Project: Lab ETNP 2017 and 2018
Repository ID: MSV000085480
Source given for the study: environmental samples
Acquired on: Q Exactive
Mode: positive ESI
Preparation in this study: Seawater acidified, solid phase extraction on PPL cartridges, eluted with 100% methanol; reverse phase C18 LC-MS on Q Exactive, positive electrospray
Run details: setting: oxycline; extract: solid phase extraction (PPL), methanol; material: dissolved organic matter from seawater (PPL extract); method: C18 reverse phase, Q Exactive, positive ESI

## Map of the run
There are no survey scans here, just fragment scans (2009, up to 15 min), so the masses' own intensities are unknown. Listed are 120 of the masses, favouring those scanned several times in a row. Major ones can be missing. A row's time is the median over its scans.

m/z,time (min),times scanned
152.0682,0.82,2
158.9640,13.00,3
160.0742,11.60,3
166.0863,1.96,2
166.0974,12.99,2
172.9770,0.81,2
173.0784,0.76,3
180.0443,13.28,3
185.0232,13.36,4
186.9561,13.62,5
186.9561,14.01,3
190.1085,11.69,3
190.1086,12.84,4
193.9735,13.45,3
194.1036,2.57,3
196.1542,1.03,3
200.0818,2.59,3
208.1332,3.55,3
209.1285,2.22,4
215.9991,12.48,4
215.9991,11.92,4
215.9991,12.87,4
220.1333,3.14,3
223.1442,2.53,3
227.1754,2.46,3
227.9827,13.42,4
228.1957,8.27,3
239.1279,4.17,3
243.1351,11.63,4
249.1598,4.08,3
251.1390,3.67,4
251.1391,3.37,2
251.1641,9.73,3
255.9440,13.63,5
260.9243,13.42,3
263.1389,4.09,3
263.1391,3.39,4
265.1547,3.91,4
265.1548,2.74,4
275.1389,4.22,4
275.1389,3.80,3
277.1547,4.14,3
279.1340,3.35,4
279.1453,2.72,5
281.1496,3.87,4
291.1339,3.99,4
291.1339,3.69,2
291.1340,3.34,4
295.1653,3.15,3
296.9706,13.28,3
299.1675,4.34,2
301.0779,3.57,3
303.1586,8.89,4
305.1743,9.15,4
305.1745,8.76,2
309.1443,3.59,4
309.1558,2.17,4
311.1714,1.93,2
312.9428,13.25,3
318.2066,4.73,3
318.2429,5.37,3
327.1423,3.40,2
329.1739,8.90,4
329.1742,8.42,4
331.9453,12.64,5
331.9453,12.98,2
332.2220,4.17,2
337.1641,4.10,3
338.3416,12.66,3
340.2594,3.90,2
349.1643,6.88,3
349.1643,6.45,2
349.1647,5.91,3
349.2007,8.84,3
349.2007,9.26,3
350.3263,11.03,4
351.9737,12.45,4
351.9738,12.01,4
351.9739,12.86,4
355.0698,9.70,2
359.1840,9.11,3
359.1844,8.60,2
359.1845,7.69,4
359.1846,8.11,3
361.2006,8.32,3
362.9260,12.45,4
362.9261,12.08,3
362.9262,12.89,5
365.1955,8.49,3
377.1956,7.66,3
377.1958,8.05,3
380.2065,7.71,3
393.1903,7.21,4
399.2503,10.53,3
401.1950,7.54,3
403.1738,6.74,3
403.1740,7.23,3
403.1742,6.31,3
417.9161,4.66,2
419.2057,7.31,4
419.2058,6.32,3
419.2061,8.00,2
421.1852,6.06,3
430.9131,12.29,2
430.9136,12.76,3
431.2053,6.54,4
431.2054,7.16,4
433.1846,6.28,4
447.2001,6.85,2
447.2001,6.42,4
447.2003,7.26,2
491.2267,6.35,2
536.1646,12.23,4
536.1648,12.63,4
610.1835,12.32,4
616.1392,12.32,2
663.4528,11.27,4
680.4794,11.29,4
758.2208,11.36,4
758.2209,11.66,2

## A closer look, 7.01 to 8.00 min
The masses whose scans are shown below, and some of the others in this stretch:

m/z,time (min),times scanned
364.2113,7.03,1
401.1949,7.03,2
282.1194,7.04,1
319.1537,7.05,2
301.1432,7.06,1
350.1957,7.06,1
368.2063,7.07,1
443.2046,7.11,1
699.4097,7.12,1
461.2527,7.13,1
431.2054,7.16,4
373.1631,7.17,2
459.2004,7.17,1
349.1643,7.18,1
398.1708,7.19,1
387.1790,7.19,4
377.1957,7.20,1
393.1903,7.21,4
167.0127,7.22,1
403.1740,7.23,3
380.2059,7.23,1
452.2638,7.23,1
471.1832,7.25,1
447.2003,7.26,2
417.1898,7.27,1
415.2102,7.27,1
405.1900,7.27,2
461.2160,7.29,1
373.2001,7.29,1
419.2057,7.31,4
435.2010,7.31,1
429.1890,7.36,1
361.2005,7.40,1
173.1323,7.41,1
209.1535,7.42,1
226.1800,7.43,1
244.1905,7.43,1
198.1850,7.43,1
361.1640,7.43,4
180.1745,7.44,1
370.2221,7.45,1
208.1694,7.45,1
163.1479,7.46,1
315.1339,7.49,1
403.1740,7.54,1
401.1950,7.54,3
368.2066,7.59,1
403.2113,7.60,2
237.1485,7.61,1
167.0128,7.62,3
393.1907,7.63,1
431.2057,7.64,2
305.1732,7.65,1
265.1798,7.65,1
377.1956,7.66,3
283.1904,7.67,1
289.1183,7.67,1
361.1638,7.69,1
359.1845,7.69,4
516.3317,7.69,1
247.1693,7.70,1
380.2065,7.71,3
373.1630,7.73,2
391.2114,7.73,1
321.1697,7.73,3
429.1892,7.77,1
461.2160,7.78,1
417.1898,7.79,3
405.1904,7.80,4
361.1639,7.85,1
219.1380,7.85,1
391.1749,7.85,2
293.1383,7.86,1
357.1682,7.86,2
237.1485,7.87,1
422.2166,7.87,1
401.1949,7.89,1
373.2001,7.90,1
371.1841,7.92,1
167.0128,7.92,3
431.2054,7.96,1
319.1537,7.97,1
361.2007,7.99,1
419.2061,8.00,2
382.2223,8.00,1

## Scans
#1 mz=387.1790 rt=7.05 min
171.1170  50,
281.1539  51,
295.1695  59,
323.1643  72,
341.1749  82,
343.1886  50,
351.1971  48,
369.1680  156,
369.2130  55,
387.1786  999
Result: Losses from the precursor: H2O to 369.1680, CO2 to 343.1886, CH2O2 to 341.1749, CH2O2 + H2O to 323.1643. Best ion formula, uncertain: C22H27O6+. A better scan would help confirm this.

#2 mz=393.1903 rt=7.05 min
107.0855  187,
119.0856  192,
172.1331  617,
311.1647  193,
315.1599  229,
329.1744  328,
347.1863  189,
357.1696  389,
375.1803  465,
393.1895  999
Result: Losses from the precursor: H2O to 375.1803, 2 H2O to 357.1696, CH2O2 + H2O to 329.1744. Assigned product ions: 375.1803 C21H27O6+, 357.1696 C21H25O5+, 329.1744 C20H25O4+, 315.1599 C19H23O4+, 311.1647 C20H23O3+, 119.0856 C9H11+. Best ion formula, uncertain: C21H29O7+.

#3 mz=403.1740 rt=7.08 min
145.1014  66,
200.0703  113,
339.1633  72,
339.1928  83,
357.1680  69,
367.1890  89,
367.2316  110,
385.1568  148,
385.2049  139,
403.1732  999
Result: Losses from the precursor: CH2O2 to 357.1680. Best ion formula, uncertain: C22H27O7+. A better scan would help confirm this.

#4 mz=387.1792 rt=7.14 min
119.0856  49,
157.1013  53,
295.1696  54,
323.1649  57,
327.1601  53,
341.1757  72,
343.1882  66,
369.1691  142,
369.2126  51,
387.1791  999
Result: Losses from the precursor: H2O to 369.1691. Peaks explained: 369.1691 C22H25O5+, 341.1757 C21H25O4+, 323.1649 C21H23O3+. Best ion formula, uncertain: C22H27O6+.

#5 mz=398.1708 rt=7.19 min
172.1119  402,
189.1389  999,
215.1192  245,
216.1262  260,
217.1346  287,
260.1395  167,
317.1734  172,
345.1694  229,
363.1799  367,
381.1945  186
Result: Small ions: 172.1119 C12H14N+. No confident formula. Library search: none.

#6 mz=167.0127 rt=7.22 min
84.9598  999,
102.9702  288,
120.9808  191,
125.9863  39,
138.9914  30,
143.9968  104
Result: Likely inorganic or metal-containing ion.

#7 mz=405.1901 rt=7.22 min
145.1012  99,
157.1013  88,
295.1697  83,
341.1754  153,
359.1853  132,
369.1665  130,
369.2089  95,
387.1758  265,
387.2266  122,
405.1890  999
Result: Losses from the precursor: CH2O2 to 359.1853, CH2O2 + H2O to 341.1754. Assigned ions: 359.1853 C21H27O5+, 341.1754 C21H25O4+, 157.1013 C12H13+, 145.1012 C11H13+. C22H29O7+; most likely C22H28O7 as [M+H]+. No structure assigned.

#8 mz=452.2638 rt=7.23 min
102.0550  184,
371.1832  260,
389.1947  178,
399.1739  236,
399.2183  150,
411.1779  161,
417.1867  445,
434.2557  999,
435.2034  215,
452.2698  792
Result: Small ions: 102.0550 C4H8NO2+. No confident formula. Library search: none.

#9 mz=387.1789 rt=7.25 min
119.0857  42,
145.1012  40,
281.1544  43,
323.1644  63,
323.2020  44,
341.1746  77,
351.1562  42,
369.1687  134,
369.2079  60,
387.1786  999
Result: Losses from the precursor: H2O to 369.1687, CH2O2 to 341.1746. Composition C22H27O6+; not identified further. A better scan would help confirm this.

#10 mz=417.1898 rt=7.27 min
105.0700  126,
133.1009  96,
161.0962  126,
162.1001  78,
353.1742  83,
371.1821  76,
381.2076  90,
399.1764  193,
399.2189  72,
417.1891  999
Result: Losses from the precursor: CH2O2 + H2O to 353.1742. Assigned ions: 161.0962 C11H13O+, 133.1009 C10H13+, 105.0700 C8H9+. Best ion formula, uncertain: C23H29O7+.

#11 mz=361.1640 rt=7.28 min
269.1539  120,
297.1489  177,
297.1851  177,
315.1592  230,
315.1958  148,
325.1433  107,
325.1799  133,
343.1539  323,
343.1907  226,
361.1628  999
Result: Losses from the precursor: H2O to 343.1539, 2 H2O to 325.1433, CH2O2 to 315.1592, CH2O2 + H2O to 297.1489. Fragment formulas: 343.1539 C20H23O5+, 325.1433 C20H21O4+, 315.1592 C19H23O4+, 297.1489 C19H21O3+, 269.1539 C18H21O2+. C20H25O6+; most likely C20H24O6 as [M+H]+. No structure assigned.

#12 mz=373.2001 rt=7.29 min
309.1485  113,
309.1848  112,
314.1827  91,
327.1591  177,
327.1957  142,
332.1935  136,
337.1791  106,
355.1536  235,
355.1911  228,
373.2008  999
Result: Losses from the precursor: 2 H2O to 337.1791, CH2O2 to 327.1957, C2H6O to 327.1591, CH2O2 + H2O to 309.1848. Assigned ions: 355.1911 C22H27O4+, 327.1957 C21H27O3+, 327.1591 C20H23O4+. Composition C22H29O5+; not identified further.

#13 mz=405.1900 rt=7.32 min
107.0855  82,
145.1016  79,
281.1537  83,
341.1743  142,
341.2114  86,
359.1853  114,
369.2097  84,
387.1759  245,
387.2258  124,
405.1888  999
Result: Losses from the precursor: CH2O2 to 359.1853, CH2O2 + H2O to 341.1743. Peaks explained: 359.1853 C21H27O5+, 341.1743 C21H25O4+. C22H29O7+; most likely C22H28O7 as [M+H]+. No structure assigned.

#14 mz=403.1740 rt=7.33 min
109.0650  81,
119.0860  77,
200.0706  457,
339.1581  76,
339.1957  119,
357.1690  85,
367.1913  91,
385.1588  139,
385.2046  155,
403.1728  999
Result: Losses from the precursor: CH2O2 to 357.1690, CH2O2 + H2O to 339.1581. Composition C22H27O7+; not identified further. A better scan would help confirm this.

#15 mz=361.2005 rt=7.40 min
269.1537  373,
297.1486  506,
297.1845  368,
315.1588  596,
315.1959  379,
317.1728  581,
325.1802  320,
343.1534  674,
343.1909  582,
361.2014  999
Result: Losses from the precursor: H2O to 343.1909, CH2O2 to 315.1959, C2H6O to 315.1588, CH2O2 + H2O to 297.1845. Fragments: 343.1909 C21H27O4+, 315.1588 C19H23O4+, 297.1486 C19H21O3+. Composition C21H29O5+; not identified further.

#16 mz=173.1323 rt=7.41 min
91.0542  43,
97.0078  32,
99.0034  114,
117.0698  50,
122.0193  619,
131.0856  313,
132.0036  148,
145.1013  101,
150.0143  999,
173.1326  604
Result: Losses from the precursor: C2H4 to 145.1013, C3H6 to 131.0856. Assigned ions: 145.1013 C11H13+, 131.0856 C10H11+, 117.0698 C9H9+, 91.0542 C7H7+. Composition C13H17+; not identified further. Some main peaks are unassigned, so the spectrum may be mixed.

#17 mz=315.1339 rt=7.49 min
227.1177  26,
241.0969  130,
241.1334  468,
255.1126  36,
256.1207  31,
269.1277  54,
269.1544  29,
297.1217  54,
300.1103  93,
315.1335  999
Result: Assigned product ions: 269.1277 C16H17N2O2+, 255.1126 C15H15N2O2+, 241.1334 C15H17N2O+, 241.0969 C14H13N2O2+. C17H19N2O4+; most likely C17H18N2O4 as [M+H]+. No structure assigned.

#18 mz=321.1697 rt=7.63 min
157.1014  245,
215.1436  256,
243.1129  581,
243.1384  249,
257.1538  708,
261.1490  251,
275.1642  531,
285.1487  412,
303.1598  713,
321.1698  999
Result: Losses from the precursor: H2O to 303.1598, 2 H2O to 285.1487, CH2O2 to 275.1642, CH2O2 + H2O to 257.1538. Assigned ions: 303.1598 C18H23O4+, 275.1642 C17H23O3+, 257.1538 C17H21O2+. C18H25O5+; most likely C18H24O5 as [M+H]+. No structure assigned.

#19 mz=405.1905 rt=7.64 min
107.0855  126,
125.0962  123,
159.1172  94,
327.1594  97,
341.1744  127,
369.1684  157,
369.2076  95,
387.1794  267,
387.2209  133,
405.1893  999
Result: Losses from the precursor: H2O to 387.1794, CH2O2 + H2O to 341.1744. Fragments: 387.1794 C22H27O6+, 369.1684 C22H25O5+, 341.1744 C21H25O4+, 327.1594 C20H23O4+, 125.0962 C8H13O+, 107.0855 C8H11+. C22H29O7+; most likely C22H28O7 as [M+H]+. No structure assigned.

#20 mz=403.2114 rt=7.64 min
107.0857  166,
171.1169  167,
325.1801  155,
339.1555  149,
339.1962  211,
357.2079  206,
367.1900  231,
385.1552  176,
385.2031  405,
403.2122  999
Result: Losses from the precursor: 2 H2O to 367.1900, CH2O2 + H2O to 339.1962. Peaks explained: 367.1900 C23H27O4+, 339.1962 C22H27O3+. Composition C23H31O6+; not identified further.

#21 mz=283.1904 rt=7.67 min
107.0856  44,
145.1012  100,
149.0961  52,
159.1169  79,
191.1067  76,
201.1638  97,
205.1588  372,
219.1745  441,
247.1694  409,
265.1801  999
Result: Fragment formulas: 265.1801 C16H25O3+, 247.1694 C16H23O2+, 219.1745 C15H23O+, 205.1588 C14H21O+, 201.1638 C15H21+, 145.1012 C11H13+. C16H27O4+; most likely C16H26O4 as [M+H]+. No structure assigned.

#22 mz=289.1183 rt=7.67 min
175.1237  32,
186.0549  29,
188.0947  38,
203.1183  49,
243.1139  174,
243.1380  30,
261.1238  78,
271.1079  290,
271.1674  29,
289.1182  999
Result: Fragment formulas: 271.1079 C15H15N2O3+, 261.1238 C14H17N2O3+. C15H17N2O4+; most likely C15H16N2O4 as [M+H]+. No structure assigned.

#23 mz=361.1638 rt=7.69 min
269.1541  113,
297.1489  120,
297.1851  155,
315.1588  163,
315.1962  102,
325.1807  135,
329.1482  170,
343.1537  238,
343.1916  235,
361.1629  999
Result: Losses from the precursor: H2O to 343.1537, CH2O2 to 315.1588, CH2O2 + H2O to 297.1489. Assigned product ions: 343.1537 C20H23O5+, 315.1588 C19H23O4+, 297.1489 C19H21O3+, 269.1541 C18H21O2+. C20H25O6+; most likely C20H24O6 as [M+H]+. No structure assigned.

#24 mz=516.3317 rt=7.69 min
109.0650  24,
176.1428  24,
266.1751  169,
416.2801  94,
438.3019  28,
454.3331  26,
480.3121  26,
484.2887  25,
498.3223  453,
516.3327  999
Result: Composition C30H46NO6+; not identified further.

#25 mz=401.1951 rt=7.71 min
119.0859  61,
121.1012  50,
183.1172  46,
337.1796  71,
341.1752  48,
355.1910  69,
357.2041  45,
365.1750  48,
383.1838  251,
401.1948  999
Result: Losses from the precursor: H2O to 383.1838, 2 H2O to 365.1750, CH2O2 to 355.1910, CH2O2 + H2O to 337.1796. Assigned product ions: 355.1910 C22H27O4+, 337.1796 C22H25O3+, 121.1012 C9H13+, 119.0859 C9H11+. C23H29O6+; most likely C23H28O6 as [M+H]+. No structure assigned.
Possible structures for C23H28O6 [M+H]+ (probability): CC12CCC(=O)C=C1CC(C(=O)O)C1C3CCC4(CCC(=O)O4)C3(C)CC3OC312: 0.42 | CC12CC3OC34C(C3CC5(CC(=O)CCC54C)OC3=O)C1CCC21CCC(=O)O1: 0.10 | CC12CCC(=O)C=C1CC(C(=O)O)C1C2C(=O)CC2(C)C1CCC21CCC(=O)O1: 0.08 | CC12CCC(=O)C=C1C(O)C1C(=O)OC23CCC2(C)C(CCC24CCC(=O)O4)C13: 0.06 | none of these: 0.34

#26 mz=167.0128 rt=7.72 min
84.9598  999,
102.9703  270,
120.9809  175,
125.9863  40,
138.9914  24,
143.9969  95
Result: Likely inorganic or metal-containing ion.

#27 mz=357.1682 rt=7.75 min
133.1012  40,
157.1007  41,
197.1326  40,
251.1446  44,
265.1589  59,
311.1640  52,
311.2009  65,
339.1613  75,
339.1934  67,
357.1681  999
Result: Losses from the precursor: CH2O2 to 311.1640. Composition C21H25O5+; not identified further. This ion alone may not settle the call.

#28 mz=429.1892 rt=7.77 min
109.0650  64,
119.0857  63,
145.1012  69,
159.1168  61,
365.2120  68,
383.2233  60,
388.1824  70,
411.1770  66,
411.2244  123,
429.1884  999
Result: Best ion formula, uncertain: C24H29O7+. This ion alone may not settle the call.

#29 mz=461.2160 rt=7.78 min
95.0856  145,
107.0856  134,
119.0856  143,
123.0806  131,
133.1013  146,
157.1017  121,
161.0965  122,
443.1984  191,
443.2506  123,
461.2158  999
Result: Assigned product ions: 161.0965 C11H13O+, 133.1013 C10H13+, 123.0806 C8H11O+, 119.0856 C9H11+, 107.0856 C8H11+, 95.0856 C7H11+. C25H33O8+; most likely C25H32O8 as [M+H]+. No structure assigned.

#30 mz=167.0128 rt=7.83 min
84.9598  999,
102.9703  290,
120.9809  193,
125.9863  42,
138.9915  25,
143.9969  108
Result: Likely inorganic or metal-containing ion.

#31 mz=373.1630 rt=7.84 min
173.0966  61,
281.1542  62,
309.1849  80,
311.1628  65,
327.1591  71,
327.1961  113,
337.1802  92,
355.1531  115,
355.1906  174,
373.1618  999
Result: Losses from the precursor: H2O to 355.1531. No confident formula. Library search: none.

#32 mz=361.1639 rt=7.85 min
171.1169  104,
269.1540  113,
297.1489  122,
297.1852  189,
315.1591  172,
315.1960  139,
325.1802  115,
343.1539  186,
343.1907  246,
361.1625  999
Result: Losses from the precursor: H2O to 343.1539, CH2O2 to 315.1591, CH2O2 + H2O to 297.1489. Fragment formulas: 343.1539 C20H23O5+, 315.1591 C19H23O4+, 297.1489 C19H21O3+. C20H25O6+; most likely C20H24O6 as [M+H]+. No structure assigned.

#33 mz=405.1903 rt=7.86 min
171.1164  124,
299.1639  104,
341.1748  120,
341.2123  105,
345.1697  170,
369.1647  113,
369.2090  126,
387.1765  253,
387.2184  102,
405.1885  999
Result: Losses from the precursor: C2H4O2 to 345.1697, CH2O2 + H2O to 341.1748. Fragments: 345.1697 C20H25O5+, 341.1748 C21H25O4+, 299.1639 C19H23O3+, 171.1164 C13H15+. Best ion formula, uncertain: C22H29O7+.

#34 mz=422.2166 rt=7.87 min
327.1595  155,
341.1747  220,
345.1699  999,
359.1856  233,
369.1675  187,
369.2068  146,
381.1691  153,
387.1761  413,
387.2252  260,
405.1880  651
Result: Peaks explained: 359.1856 C21H27O5+, 345.1699 C20H25O5+, 341.1747 C21H25O4+. C22H32NO7+; most likely C22H28O7 as [M+NH4]+. No structure assigned.

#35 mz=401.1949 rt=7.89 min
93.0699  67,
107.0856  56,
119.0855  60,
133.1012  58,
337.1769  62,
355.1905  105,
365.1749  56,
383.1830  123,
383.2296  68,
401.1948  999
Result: Losses from the precursor: 2 H2O to 365.1749, CH2O2 to 355.1905. Assigned ions: 355.1905 C22H27O4+, 93.0699 C7H9+. Best ion formula, uncertain: C23H29O6+.
Possible structures for C23H28O6 [M+H]+ (probability): CC12CCC(=O)C=C1CC(C(=O)O)C1C3CCC4(CCC(=O)O4)C3(C)CC3OC312: 0.18 | none of these: 0.82

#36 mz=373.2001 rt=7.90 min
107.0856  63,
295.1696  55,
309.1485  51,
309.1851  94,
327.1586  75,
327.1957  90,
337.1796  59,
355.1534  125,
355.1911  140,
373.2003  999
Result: Losses from the precursor: 2 H2O to 337.1796, CH2O2 to 327.1957, C2H6O to 327.1586, CH2O2 + H2O to 309.1851. Fragments: 355.1911 C22H27O4+, 327.1957 C21H27O3+, 309.1851 C21H25O2+. Best ion formula, uncertain: C22H29O5+.

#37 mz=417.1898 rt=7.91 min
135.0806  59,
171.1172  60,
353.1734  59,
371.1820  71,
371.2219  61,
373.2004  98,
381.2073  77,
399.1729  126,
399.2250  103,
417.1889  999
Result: Losses from the precursor: CO2 to 373.2004, CH2O2 + H2O to 353.1734. Composition C23H29O7+; not identified further. A better scan would help confirm this.

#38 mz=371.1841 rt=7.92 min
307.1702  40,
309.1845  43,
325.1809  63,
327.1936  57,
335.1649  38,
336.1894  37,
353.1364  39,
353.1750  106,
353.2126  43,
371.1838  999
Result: Losses from the precursor: H2O to 353.1750, CO2 to 327.1936. Peaks explained: 353.1750 C22H25O4+, 325.1809 C21H25O3+. Best ion formula, uncertain: C22H27O5+.

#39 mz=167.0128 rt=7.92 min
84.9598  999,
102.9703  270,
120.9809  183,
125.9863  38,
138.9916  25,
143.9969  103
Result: Likely inorganic or metal-containing ion.

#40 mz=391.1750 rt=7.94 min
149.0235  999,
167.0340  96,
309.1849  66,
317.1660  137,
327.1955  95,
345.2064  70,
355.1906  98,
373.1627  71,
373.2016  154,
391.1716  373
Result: Assigned ions: 167.0340 C8H7O4+, 149.0235 C8H5O3+. C21H27O7+; most likely C21H26O7 as [M+H]+. No structure assigned.

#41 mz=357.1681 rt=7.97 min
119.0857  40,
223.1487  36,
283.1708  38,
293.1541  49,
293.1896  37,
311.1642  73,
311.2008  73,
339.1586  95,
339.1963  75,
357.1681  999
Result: Losses from the precursor: H2O to 339.1586. Composition C19H26NaO5+; not identified further. This ion alone may not settle the call.

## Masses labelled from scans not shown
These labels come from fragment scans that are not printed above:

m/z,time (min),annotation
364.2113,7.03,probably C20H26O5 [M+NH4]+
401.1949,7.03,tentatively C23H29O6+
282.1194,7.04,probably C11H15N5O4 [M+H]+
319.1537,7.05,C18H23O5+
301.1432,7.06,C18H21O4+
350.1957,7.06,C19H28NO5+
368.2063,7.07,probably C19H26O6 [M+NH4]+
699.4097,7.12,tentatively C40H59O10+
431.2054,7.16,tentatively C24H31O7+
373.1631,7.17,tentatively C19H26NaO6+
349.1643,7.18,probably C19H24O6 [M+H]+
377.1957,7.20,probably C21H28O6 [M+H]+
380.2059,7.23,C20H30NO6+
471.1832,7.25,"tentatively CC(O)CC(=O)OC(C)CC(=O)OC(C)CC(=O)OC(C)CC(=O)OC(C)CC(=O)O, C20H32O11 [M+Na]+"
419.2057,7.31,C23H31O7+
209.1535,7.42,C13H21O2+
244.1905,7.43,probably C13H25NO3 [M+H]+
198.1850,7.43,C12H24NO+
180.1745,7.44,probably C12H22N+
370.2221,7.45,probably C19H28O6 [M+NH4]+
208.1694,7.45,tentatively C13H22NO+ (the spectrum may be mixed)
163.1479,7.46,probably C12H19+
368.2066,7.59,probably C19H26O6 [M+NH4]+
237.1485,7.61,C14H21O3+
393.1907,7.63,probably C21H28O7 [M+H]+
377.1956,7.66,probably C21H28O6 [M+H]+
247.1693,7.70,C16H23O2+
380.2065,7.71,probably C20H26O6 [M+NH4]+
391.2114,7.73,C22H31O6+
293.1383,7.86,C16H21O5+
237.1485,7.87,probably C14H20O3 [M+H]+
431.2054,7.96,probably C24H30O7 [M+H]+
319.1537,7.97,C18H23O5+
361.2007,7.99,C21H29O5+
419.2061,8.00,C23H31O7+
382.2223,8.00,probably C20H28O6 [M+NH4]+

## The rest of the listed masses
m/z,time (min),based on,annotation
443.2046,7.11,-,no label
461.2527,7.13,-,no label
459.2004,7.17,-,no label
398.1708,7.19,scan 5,no label
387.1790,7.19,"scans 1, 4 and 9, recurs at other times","tentatively C22H27O6+ (perhaps background, or a peak's tail)"
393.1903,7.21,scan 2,tentatively C21H29O7+
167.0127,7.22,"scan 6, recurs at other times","probably an inorganic or metal-containing ion (perhaps background, or a peak's tail)"
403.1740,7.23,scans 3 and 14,tentatively C22H27O7+
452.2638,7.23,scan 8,no label
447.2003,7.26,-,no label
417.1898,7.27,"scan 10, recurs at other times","tentatively C23H29O7+ (perhaps background, or a peak's tail)"
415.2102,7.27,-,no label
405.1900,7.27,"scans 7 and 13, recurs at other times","probably C22H28O7 [M+H]+ (perhaps background, or a peak's tail)"
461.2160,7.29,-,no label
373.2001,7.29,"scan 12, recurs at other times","C22H29O5+ (perhaps background, or a peak's tail)"
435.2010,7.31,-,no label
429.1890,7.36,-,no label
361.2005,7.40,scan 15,C21H29O5+
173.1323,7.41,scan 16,probably C13H17+ (the spectrum may be mixed)
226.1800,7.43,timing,probably [M+H-H2O]+ of the molecule that gives 244.1905 (C13H25NO3)
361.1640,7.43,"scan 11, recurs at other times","probably C20H24O6 [M+H]+ (perhaps background, or a peak's tail)"
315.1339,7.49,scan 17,probably C17H18N2O4 [M+H]+
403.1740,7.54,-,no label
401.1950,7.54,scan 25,probably C23H28O6 [M+H]+
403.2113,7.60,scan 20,C23H31O6+
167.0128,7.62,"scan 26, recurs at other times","probably an inorganic or metal-containing ion (perhaps background, or a peak's tail)"
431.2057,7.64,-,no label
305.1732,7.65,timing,probably [M+Na]+ of the molecule that gives 283.1904 (C16H26O4)
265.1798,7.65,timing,probably [M+H-H2O]+ of the molecule that gives 283.1904 (C16H26O4)
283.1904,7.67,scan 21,probably C16H26O4 [M+H]+
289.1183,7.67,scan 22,probably C15H16N2O4 [M+H]+
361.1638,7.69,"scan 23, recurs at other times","probably C20H24O6 [M+H]+ (perhaps background, or a peak's tail)"
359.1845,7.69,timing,probably [M+H-H2O]+ of the molecule that gives 377.1956 (C21H28O6)
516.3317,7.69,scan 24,C30H46NO6+
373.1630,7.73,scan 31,no label
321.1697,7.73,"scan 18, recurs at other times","probably C18H24O5 [M+H]+ (perhaps background, or a peak's tail)"
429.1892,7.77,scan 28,tentatively C24H29O7+
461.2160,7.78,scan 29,probably C25H32O8 [M+H]+
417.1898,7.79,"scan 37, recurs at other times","probably C23H29O7+ (perhaps background, or a peak's tail)"
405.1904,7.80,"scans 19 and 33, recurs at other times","probably C22H28O7 [M+H]+ (perhaps background, or a peak's tail)"
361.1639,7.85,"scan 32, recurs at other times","probably C20H24O6 [M+H]+ (perhaps background, or a peak's tail)"
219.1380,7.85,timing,probably [M+H-H2O]+ of the molecule that gives 237.1485 (C14H20O3)
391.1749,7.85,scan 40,probably C21H26O7 [M+H]+
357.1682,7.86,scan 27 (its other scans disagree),probably C21H25O5+
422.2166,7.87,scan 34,probably C22H28O7 [M+NH4]+
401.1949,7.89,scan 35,tentatively C23H29O6+
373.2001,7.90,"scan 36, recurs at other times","tentatively C22H29O5+ (perhaps background, or a peak's tail)"
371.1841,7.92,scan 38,tentatively C22H27O5+
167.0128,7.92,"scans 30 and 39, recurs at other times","probably an inorganic or metal-containing ion (perhaps background, or a peak's tail)"

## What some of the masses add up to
- At 7.43 min, 2 masses probably come from one molecule, C13H25NO3: 244.1905 [M+H]+ and 226.1800 [M+H-H2O]+.
- At 7.66 min, 2 masses probably come from one molecule, C21H28O6: 377.1956 [M+H]+ and 359.1845 [M+H-H2O]+.
- At 7.67 min, 3 masses probably come from one molecule, C16H26O4: 283.1904 [M+H]+, 305.1732 [M+Na]+ and 265.1798 [M+H-H2O]+.
- At 7.87 min, 2 masses probably come from one molecule, C14H20O3: 237.1485 [M+H]+ and 219.1380 [M+H-H2O]+.